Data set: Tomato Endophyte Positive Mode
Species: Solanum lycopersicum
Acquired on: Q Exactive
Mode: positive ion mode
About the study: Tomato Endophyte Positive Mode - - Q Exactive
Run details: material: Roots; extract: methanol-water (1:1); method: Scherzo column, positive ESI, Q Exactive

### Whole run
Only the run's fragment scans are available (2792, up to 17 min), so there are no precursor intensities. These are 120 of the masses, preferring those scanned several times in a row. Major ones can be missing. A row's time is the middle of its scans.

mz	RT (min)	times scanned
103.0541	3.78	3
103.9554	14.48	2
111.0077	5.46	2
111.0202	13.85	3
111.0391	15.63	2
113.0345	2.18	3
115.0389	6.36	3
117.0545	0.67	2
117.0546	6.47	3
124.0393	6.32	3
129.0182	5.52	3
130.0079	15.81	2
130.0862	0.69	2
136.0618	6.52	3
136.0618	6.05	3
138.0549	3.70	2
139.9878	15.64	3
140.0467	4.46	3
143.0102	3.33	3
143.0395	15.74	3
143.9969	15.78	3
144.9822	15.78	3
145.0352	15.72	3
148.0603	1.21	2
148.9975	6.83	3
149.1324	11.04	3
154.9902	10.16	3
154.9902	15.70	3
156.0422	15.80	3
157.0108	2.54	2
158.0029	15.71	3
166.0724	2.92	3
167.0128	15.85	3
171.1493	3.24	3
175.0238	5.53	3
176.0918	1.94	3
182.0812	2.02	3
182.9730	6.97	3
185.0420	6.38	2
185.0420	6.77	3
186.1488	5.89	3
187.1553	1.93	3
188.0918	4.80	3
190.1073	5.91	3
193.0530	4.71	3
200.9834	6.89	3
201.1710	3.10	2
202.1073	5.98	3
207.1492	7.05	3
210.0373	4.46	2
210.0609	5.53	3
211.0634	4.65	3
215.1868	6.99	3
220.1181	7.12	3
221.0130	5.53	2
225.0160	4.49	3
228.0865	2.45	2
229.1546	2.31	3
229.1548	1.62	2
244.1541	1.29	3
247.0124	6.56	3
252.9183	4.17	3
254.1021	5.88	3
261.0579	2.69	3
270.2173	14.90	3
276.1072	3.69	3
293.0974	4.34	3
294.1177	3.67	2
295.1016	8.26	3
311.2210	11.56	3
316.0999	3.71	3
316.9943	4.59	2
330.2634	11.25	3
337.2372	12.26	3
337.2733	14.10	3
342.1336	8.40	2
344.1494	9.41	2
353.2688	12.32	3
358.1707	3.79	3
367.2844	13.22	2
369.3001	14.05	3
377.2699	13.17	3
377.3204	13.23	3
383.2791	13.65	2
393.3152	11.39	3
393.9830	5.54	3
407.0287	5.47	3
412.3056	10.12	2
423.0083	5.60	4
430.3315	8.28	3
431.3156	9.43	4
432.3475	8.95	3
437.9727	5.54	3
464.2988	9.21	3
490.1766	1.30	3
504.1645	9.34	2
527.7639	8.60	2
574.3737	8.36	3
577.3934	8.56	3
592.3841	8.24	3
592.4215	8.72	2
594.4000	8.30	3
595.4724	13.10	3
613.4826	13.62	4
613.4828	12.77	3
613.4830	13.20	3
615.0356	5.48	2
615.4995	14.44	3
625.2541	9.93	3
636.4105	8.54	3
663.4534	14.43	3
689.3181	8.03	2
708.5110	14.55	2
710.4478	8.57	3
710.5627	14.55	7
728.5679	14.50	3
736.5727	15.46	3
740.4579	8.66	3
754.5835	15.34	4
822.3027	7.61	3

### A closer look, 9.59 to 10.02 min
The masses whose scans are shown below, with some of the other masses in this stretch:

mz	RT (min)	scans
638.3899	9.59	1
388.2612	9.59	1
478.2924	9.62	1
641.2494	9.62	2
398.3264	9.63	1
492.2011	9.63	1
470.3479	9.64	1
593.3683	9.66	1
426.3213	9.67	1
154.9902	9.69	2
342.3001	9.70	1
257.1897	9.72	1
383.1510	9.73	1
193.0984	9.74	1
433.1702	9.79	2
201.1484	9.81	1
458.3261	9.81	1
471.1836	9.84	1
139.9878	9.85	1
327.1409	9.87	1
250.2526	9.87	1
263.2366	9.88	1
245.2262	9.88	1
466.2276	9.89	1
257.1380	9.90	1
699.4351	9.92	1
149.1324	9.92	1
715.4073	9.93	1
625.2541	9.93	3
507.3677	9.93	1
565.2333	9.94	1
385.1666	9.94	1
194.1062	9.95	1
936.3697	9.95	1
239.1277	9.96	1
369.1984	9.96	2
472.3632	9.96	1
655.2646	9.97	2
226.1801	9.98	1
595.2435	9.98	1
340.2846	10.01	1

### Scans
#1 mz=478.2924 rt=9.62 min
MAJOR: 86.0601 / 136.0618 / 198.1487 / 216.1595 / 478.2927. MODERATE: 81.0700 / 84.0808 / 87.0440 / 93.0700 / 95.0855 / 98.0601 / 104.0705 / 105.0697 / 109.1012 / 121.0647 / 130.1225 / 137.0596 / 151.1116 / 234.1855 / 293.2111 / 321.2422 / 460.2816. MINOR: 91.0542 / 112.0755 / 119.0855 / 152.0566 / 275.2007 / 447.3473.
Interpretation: Losses from the precursor: H2O to 460.2816. Candidate ion formulas, none certain: C23H45NO7P+, score 0.84; C25H40N3O6+, score 0.11. Top candidate: [M+H]+ of C23H44NO7P. If C23H45NO7P+: assigned product ions: 460.2816 C23H43NO6P+, 321.2422 C20H33O3+, 293.2111 C18H29O3+, 234.1855 C15H24NO+, 216.1595 C11H22NO3+, 198.1487 C11H20NO2+, 151.1116 C10H15O+, 137.0596 C8H9O2+, 130.1225 C7H16NO+, 121.0647 C8H9O+, 112.0755 C6H10NO+, 109.1012 C8H13+, 105.0697 C8H9+, 104.0705 C4H10NO2+, 98.0601 C5H8NO+, 95.0855 C7H11+, 93.0700 C7H9+, 91.0542 C7H7+, 87.0440 C4H7O2+, 86.0601 C4H8NO+, 84.0808 C5H10N+, 81.0700 C6H9+.

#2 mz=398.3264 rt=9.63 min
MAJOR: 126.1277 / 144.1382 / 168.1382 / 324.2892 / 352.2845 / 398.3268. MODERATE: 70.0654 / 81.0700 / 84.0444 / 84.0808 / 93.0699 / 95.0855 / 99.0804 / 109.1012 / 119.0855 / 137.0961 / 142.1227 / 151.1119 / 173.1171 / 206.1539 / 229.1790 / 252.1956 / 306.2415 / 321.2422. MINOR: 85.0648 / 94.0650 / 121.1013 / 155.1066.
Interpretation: Composition C23H44NO4+; not identified further. (p = 0.98).
Peaks: 70.0654 C4H8N+; 81.0700 C6H9+; 84.0444 C4H6NO+; 84.0808 C5H10N+; 93.0699 C7H9+; 95.0855 C7H11+; 99.0804 C6H11O+; 109.1012 C8H13+; 119.0855 C9H11+; 121.1013 C9H13+; 126.1277 C8H16N+; 137.0961 C9H13O+; 142.1227 C8H16NO+; 144.1382 C8H18NO+; 151.1119 C10H15O+; 168.1382 C10H18NO+; 173.1171 C9H17O3+; 206.1539 C13H20NO+; 229.1790 C13H25O3+ (C10H19NO lost); 252.1956 C15H26NO2+ (C8H18O2 lost); 321.2422 C20H33O3+; 324.2892 C20H38NO2+ (C3H6O2 lost); 352.2845 C21H38NO3+ (C2H6O lost); 398.3268 C23H44NO4+ (precursor)

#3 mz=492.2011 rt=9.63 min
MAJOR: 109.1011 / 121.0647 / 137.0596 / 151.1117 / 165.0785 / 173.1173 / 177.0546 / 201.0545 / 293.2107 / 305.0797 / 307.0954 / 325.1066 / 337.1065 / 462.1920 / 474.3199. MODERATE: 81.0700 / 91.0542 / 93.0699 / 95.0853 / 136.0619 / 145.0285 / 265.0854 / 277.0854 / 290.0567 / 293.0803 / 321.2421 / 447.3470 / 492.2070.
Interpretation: Tentatively COc1cc(C2Oc3c(OC)cc(C=CC(=O)NCCc4ccc(O)cc4)cc3C2CO)ccc1O or a related isomer (C28H29NO7, [M+H]+). (p = 0.52).
Peaks: 81.0700 C6H9+; 91.0542 C7H7+; 93.0699 C7H9+; 95.0853 C7H11+; 109.1011 C8H13+; 121.0647 C8H9O+; 137.0596 C8H9O2+; 145.0285 C9H5O2+; 151.1117 C10H15O+; 165.0785 C9H11NO2+•; 173.1173 C9H17O3+; 177.0546 C10H9O3+; 201.0545 C12H9O3+; 265.0854 C17H13O3+; 277.0854 C18H13O3+; 290.0567 C18H10O4+•; 293.0803 C18H13O4+ (C10H17NO3 lost); 305.0797 C19H13O4+ (C9H17NO3 lost); 307.0954 C19H15O4+ (C9H15NO3 lost); 325.1066 C19H17O5+ (C9H13NO2 lost); 337.1065 C20H17O5+ (C8H13NO2 lost); 462.1920 C27H28NO6+ (CH2O lost); 492.2070 C28H30NO7+ (precursor)
Possible structures for C28H29NO7 [M+H]+ (probability): COc1cc(C2Oc3c(OC)cc(C=CC(=O)NCCc4ccc(O)cc4)cc3C2CO)ccc1O, p=40%; none of these, p=60%

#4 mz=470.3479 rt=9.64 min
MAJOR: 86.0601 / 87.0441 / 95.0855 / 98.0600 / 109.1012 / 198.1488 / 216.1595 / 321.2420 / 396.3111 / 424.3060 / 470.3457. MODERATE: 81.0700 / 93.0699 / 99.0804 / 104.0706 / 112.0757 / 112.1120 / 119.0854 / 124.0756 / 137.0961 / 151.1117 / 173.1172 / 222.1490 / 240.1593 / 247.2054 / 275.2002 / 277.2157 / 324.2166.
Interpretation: Tentative composition C26H48NO6+. This ion alone may not settle the call. (p = 0.72).
Peaks: 81.0700 C6H9+; 86.0601 C4H8NO+; 87.0441 C4H7O2+; 93.0699 C7H9+; 95.0855 C7H11+; 98.0600 C5H8NO+; 99.0804 C6H11O+; 104.0706 C4H10NO2+; 109.1012 C8H13+; 112.0757 C6H10NO+; 112.1120 C7H14N+; 119.0854 C9H11+; 124.0756 C7H10NO+; 137.0961 C9H13O+; 151.1117 C10H15O+; 173.1172 C9H17O3+; 198.1488 C11H20NO2+; 216.1595 C11H22NO3+; 222.1490 C13H20NO2+; 240.1593 C13H22NO3+; 247.2054 C17H27O+; 277.2157 C18H29O2+ (C8H19NO4 lost); 321.2420 C20H33O3+ (C6H15NO3 lost); 324.2166 C18H30NO4+ (C8H18O2 lost); 396.3111 C23H42NO4+ (C3H6O2 lost); 424.3060 C24H42NO5+ (C2H6O lost); 470.3457 C26H48NO6+ (precursor)

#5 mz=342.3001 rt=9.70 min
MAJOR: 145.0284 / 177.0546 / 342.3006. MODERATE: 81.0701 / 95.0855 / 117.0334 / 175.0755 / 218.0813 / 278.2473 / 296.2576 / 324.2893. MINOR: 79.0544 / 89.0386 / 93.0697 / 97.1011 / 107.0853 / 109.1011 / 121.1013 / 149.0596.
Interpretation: Tentative composition C20H40NO3+.

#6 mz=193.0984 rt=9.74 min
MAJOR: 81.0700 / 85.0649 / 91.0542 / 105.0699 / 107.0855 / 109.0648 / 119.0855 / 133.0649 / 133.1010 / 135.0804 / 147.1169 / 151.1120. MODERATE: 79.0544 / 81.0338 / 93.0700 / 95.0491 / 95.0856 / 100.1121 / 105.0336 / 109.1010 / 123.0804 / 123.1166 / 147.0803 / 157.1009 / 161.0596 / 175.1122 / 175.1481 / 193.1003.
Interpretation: Fragments with one fitting formula: 157.1009 C12H13+, 135.0804 C9H11O+, 123.0804 C8H11O+, 119.0855 C9H11+, 109.1010 C8H13+, 109.0648 C7H9O+, 107.0855 C8H11+, 105.0699 C8H9+, 95.0856 C7H11+, 95.0491 C6H7O+, 93.0700 C7H9+, 91.0542 C7H7+, 85.0649 C5H9O+, 81.0700 C6H9+, 81.0338 C5H5O+, 79.0544 C6H7+.

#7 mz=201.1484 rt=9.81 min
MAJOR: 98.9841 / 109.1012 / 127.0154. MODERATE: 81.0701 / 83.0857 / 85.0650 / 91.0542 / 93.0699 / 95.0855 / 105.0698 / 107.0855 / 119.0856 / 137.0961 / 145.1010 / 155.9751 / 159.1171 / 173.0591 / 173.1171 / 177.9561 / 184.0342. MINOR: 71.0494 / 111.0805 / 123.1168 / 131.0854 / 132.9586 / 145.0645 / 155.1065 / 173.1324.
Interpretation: Likely formula C11H20O3 ([M+H]+, ion C11H21O3+). (p = 0.92). Class: Fatty Acyls. A better scan would help confirm this.
Peaks: 71.0494 C4H7O+ (C7H14O2 lost); 81.0701 C6H9+ (C5H12O3 lost); 83.0857 C6H11+ (C5H10O3 lost); 85.0650 C5H9O+ (C6H12O2 lost); 91.0542 C7H7+; 93.0699 C7H9+; 95.0855 C7H11+ (C4H10O3 lost); 105.0698 C8H9+; 107.0855 C8H11+; 109.1012 C8H13+ (C3H8O3 lost); 111.0805 C7H11O+ (C4H10O2 lost); 119.0856 C9H11+; 123.1168 C9H15+ (C2H6O3 lost); 131.0854 C10H11+; 137.0961 C9H13O+; 155.1065 C9H15O2+ (C2H6O lost); 173.1171 C9H17O3+ (C2H4 lost)
Possible structures for C11H20O3 [M+H]+ (probability): Ethyl 9-oxononanoate, CCOC(=O)CCCCCCCC=O, p=24%; none of these, p=76%

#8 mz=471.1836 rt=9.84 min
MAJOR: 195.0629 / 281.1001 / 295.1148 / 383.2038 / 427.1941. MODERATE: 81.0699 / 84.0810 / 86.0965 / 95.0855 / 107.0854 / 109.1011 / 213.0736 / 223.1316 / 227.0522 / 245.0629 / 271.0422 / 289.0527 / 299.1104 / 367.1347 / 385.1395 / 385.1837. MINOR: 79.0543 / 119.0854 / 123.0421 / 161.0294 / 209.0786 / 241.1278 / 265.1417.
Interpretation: Losses from the precursor: CO2 to 427.1941. Fragments with one fitting formula: 109.1011 C8H13+, 107.0854 C8H11+, 95.0855 C7H11+, 86.0965 C5H12N+, 84.0810 C5H10N+, 81.0699 C6H9+.

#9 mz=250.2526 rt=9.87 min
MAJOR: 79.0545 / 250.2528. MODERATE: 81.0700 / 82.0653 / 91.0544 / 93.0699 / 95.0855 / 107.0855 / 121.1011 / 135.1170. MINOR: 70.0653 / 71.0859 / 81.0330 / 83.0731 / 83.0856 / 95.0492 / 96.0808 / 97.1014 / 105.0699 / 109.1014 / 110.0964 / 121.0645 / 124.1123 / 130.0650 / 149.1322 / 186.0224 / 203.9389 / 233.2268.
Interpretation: Composition C17H32N+; not identified further. (p = 0.99).
Peaks: 79.0545 C6H7+ (C11H25N lost); 81.0700 C6H9+ (C11H23N lost); 82.0653 C5H8N+ (C12H24 lost); 83.0856 C6H11+ (C11H21N lost); 91.0544 C7H7+; 93.0699 C7H9+ (C10H23N lost); 95.0855 C7H11+ (C10H21N lost); 107.0855 C8H11+ (C9H21N lost); 109.1014 C8H13+ (C9H19N lost); 121.1011 C9H13+ (C8H19N lost); 135.1170 C10H15+ (C7H17N lost); 233.2268 C17H29+ (NH3 lost); 250.2528 C17H32N+ (precursor)

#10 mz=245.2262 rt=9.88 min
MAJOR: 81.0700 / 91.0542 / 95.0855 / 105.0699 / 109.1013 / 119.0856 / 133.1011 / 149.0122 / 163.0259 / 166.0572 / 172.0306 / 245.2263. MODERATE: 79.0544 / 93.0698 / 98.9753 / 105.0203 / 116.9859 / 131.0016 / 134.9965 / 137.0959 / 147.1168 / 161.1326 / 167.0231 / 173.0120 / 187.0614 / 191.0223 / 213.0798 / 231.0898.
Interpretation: Composition C18H29+; not identified further.

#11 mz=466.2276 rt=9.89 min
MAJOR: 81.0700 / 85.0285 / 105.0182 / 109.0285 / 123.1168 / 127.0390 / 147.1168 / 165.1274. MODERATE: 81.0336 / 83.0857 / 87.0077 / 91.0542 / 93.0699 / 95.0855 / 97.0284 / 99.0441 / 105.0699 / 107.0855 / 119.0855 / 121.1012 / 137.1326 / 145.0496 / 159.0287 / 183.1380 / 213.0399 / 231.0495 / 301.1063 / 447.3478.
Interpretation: Likely formula C20H32O11 ([M+NH4]+, ion C20H36NO11+). (p = 0.99).
Peaks: 81.0336 C5H5O+; 81.0700 C6H9+; 83.0857 C6H11+; 85.0285 C4H5O2+; 87.0077 C3H3O3+; 91.0542 C7H7+; 93.0699 C7H9+; 95.0855 C7H11+; 97.0284 C5H5O2+; 99.0441 C5H7O2+; 105.0182 C3H5O4+; 105.0699 C8H9+; 107.0855 C8H11+; 109.0285 C6H5O2+; 119.0855 C9H11+; 121.1012 C9H13+; 123.1168 C9H15+; 127.0390 C6H7O3+; 137.1326 C10H17+; 145.0496 C6H9O4+; 147.1168 C11H15+; 159.0287 C6H7O5+; 165.1274 C11H17O+; 183.1380 C11H19O2+; 213.0399 C9H9O6+; 231.0495 C9H11O7+

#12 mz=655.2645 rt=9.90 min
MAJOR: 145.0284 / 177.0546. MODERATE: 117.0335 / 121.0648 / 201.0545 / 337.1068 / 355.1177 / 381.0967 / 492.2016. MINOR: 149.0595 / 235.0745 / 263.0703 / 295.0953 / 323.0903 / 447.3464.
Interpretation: Likely formula C37H38N2O9 ([M+H]+, ion C37H39N2O9+). (p = 0.96).
Peaks: 117.0335 C8H5O+; 121.0648 C8H9O+; 145.0284 C9H5O2+; 177.0546 C10H9O3+; 201.0545 C12H9O3+; 337.1068 C20H17O5+; 355.1177 C20H19O6+; 381.0967 C21H17O7+; 492.2016 C28H30NO7+ (C9H9NO2 lost)

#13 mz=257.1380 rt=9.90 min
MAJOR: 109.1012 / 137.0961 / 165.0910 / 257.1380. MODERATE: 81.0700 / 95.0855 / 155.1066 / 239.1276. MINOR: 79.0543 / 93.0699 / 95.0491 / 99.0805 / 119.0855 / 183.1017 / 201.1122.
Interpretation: Composition C13H21O5+; not identified further. (p = 0.96).
Peaks: 81.0700 C6H9+ (C7H12O5 lost); 95.0855 C7H11+ (C6H10O5 lost); 109.1012 C8H13+ (C5H8O5 lost); 137.0961 C9H13O+ (C4H8O4 lost); 155.1066 C9H15O2+ (C4H6O3 lost); 165.0910 C10H13O2+ (C3H8O3 lost); 183.1017 C10H15O3+ (C3H6O2 lost); 239.1276 C13H19O4+ (H2O lost); 257.1380 C13H21O5+ (precursor)

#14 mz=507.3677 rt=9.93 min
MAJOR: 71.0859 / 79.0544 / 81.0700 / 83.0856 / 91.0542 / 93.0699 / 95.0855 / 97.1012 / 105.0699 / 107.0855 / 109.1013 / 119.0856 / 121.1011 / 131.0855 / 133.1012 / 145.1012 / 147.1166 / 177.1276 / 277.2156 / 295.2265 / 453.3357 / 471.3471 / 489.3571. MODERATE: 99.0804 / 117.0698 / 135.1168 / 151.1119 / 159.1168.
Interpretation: Likely formula C30H50O6 ([M+H]+, ion C30H51O6+). (p = 0.76).
Peaks: 71.0859 C5H11+; 79.0544 C6H7+; 81.0700 C6H9+; 83.0856 C6H11+; 91.0542 C7H7+; 93.0699 C7H9+; 95.0855 C7H11+; 97.1012 C7H13+; 99.0804 C6H11O+; 105.0699 C8H9+; 107.0855 C8H11+; 109.1013 C8H13+; 117.0698 C9H9+; 119.0856 C9H11+; 121.1011 C9H13+; 131.0855 C10H11+; 133.1012 C10H13+; 135.1168 C10H15+; 145.1012 C11H13+; 147.1166 C11H15+; 151.1119 C10H15O+; 159.1168 C12H15+; 177.1276 C12H17O+; 277.2156 C18H29O2+; 295.2265 C18H31O3+; 453.3357 C30H45O3+ (3 H2O lost); 471.3471 C30H47O4+ (2 H2O lost); 489.3571 C30H49O5+ (H2O lost)

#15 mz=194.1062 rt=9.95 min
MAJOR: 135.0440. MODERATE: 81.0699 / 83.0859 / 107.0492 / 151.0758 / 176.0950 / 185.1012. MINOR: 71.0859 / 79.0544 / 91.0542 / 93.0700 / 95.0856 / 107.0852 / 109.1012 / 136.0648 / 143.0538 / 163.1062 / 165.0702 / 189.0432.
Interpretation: Fragments with one fitting formula: 151.0758 C9H11O2+, 83.0859 C6H11+.

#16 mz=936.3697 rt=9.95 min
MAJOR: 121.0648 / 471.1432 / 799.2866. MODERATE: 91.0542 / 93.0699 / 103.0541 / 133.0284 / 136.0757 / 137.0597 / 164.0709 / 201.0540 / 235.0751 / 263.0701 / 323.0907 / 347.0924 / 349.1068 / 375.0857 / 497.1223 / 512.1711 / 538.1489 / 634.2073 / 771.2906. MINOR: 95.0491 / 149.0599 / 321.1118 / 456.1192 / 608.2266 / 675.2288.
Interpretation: Tentatively COc1cc(C=C(Oc2cc3c(cc2OC)C=C(C(=O)NCCc2ccc(O)cc2)C(C(=O)NCCc2ccc(O)cc2)C3c2ccc(O)c(OC)c2)C(=O)NCCc2ccc(O)cc2)ccc1O or a related isomer (C54H53N3O12, [M+H]+). (p = 0.50).
Peaks: 91.0542 C7H7+; 93.0699 C7H9+; 95.0491 C6H7O+; 103.0541 C8H7+; 121.0648 C8H9O+; 133.0284 C8H5O2+; 136.0757 C8H10NO+; 137.0597 C8H9O2+; 164.0709 C9H10NO2+; 201.0540 C12H9O3+; 235.0751 C16H11O2+; 263.0701 C17H11O3+; 321.1118 C20H17O4+; 323.0907 C19H15O5+; 349.1068 C21H17O5+; 375.0857 C22H15O6+; 456.1192 C25H18N3O6+; 471.1432 C28H23O7+; 497.1223 C29H21O8+; 512.1711 C30H26NO7+; 538.1489 C31H24NO8+; 634.2073 C37H32NO9+; 771.2906 C45H43N2O10+ (C9H11NO2 lost)
Possible structures for C54H53N3O12 [M+H]+ (probability): COc1cc(C=C(Oc2cc3c(cc2OC)C=C(C(=O)NCCc2ccc(O)cc2)C(C(=O)NCCc2ccc(O)cc2)C3c2ccc(O)c(OC)c2)C(=O)NCCc2ccc(O)cc2)ccc1O, p=25%; none of these, p=75%

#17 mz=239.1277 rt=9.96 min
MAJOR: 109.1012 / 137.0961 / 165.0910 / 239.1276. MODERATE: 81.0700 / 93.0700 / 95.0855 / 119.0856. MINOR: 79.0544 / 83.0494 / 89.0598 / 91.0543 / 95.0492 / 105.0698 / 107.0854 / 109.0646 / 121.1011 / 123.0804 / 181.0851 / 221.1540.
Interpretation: Composition C13H19O4+; not identified further. (p = 1.00).
Peaks: 81.0700 C6H9+ (C7H10O4 lost); 93.0700 C7H9+ (C6H10O4 lost); 95.0855 C7H11+ (C6H8O4 lost); 109.1012 C8H13+ (C5H6O4 lost); 119.0856 C9H11+ (C4H8O4 lost); 137.0961 C9H13O+ (C4H6O3 lost); 165.0910 C10H13O2+ (C3H6O2 lost); 239.1276 C13H19O4+ (precursor)

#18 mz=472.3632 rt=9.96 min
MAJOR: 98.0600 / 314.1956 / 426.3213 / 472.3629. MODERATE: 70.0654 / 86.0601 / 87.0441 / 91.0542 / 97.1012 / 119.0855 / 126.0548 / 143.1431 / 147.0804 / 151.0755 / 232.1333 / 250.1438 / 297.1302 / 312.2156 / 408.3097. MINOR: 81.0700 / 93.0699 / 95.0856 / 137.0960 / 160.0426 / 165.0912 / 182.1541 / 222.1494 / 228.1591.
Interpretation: Tentative composition C26H50NO6+. The call may need more than this one scan. (p = 0.70).
Peaks: 81.0700 C6H9+; 87.0441 C4H7O2+; 91.0542 C7H7+; 93.0699 C7H9+; 95.0856 C7H11+; 97.1012 C7H13+; 119.0855 C9H11+; 137.0960 C9H13O+; 143.1431 C9H19O+; 147.0804 C10H11O+; 151.0755 C9H11O2+; 165.0912 C10H13O2+; 182.1541 C11H20NO+; 222.1494 C13H20NO2+; 228.1591 C12H22NO3+; 232.1333 C14H18NO2+; 250.1438 C14H20NO3+; 312.2156 C17H30NO4+ (C9H20O2 lost); 314.1956 C16H28NO5+ (C10H22O lost); 408.3097 C24H42NO4+; 426.3213 C24H44NO5+ (C2H6O lost); 472.3629 C26H50NO6+ (precursor)

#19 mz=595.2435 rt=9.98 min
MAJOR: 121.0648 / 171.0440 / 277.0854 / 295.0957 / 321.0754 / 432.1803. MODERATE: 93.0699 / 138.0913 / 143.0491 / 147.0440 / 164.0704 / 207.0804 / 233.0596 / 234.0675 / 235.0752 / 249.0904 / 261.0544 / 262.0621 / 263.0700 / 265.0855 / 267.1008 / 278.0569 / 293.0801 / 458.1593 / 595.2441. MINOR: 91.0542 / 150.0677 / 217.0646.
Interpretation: Likely formula C35H34N2O7 ([M+H]+, ion C35H35N2O7+). (p = 0.99). Class: 2-arylbenzofuran flavonoids.
Peaks: 91.0542 C7H7+; 93.0699 C7H9+; 121.0648 C8H9O+; 138.0913 C8H12NO+; 143.0491 C10H7O+; 147.0440 C9H7O2+; 164.0704 C9H10NO2+; 171.0440 C11H7O2+; 207.0804 C15H11O+; 217.0646 C16H9O+; 233.0596 C16H9O2+; 235.0752 C16H11O2+; 249.0904 C17H13O2+; 261.0544 C17H9O3+; 263.0700 C17H11O3+; 265.0855 C17H13O3+; 267.1008 C17H15O3+; 277.0854 C18H13O3+; 278.0569 C17H10O4+•; 293.0801 C18H13O4+; 295.0957 C18H15O4+; 321.0754 C19H13O5+; 432.1803 C26H26NO5+ (C9H9NO2 lost); 458.1593 C27H24NO6+ (C8H11NO lost); 595.2441 C35H35N2O7+ (precursor)
Possible structures for C35H34N2O7 [M+H]+ (probability): COc1cc(C2Oc3ccc(C=CC(=O)NCCc4ccc(O)cc4)cc3C2C(=O)NCCc2ccc(O)cc2)ccc1O, p=48%; none of these, p=52%

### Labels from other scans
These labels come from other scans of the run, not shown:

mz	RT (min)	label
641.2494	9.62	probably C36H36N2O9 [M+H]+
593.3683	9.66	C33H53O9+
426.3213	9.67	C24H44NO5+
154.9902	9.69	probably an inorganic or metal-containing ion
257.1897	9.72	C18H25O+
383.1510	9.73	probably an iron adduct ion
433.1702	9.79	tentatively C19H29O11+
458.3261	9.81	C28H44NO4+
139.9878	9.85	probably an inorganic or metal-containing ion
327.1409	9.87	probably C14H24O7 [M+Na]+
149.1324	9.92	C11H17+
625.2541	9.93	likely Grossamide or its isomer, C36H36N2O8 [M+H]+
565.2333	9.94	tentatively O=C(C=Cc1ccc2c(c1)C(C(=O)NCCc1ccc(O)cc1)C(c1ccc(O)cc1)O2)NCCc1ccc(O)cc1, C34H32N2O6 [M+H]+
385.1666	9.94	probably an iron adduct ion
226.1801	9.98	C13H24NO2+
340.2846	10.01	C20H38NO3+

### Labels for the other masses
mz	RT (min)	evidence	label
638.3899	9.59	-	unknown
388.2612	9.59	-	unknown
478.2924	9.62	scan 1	unknown
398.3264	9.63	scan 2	C23H44NO4+
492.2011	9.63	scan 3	tentatively COc1cc(C2Oc3c(OC)cc(C=CC(=O)NCCc4ccc(O)cc4)cc3C2CO)ccc1O or an isomer, C28H29NO7 [M+H]+
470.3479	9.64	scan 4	tentatively C26H48NO6+
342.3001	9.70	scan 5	tentatively C20H40NO3+
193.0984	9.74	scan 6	unknown
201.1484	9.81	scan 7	probably C11H20O3 [M+H]+
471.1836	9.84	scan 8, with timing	probably [M+Na]+ of the molecule that gives 466.2276 (C20H32O11)
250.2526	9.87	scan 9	C17H32N+
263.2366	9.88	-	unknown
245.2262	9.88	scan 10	probably C18H29+
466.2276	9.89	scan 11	probably C20H32O11 [M+NH4]+
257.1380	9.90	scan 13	C13H21O5+
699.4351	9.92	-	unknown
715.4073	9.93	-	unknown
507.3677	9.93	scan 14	probably C30H50O6 [M+H]+
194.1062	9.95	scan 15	unknown
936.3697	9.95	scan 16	tentatively COc1cc(C=C(Oc2cc3c(cc2OC)C=C(C(=O)NCCc2ccc(O)cc2)C(C(=O)NCCc2ccc(O)cc2)C3c2ccc(O)c(OC)c2)C(=O)NCCc2ccc(O)cc2)ccc1O or an isomer, C54H53N3O12 [M+H]+
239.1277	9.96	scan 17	C13H19O4+
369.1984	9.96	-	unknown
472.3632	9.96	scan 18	tentatively C26H50NO6+
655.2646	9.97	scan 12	probably C37H38N2O9 [M+H]+
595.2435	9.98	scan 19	probably C35H34N2O7 [M+H]+

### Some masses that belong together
- At 9.89 min, 2 masses probably come from one molecule, C20H32O11: 466.2276 [M+NH4]+ and 471.1836 [M+Na]+.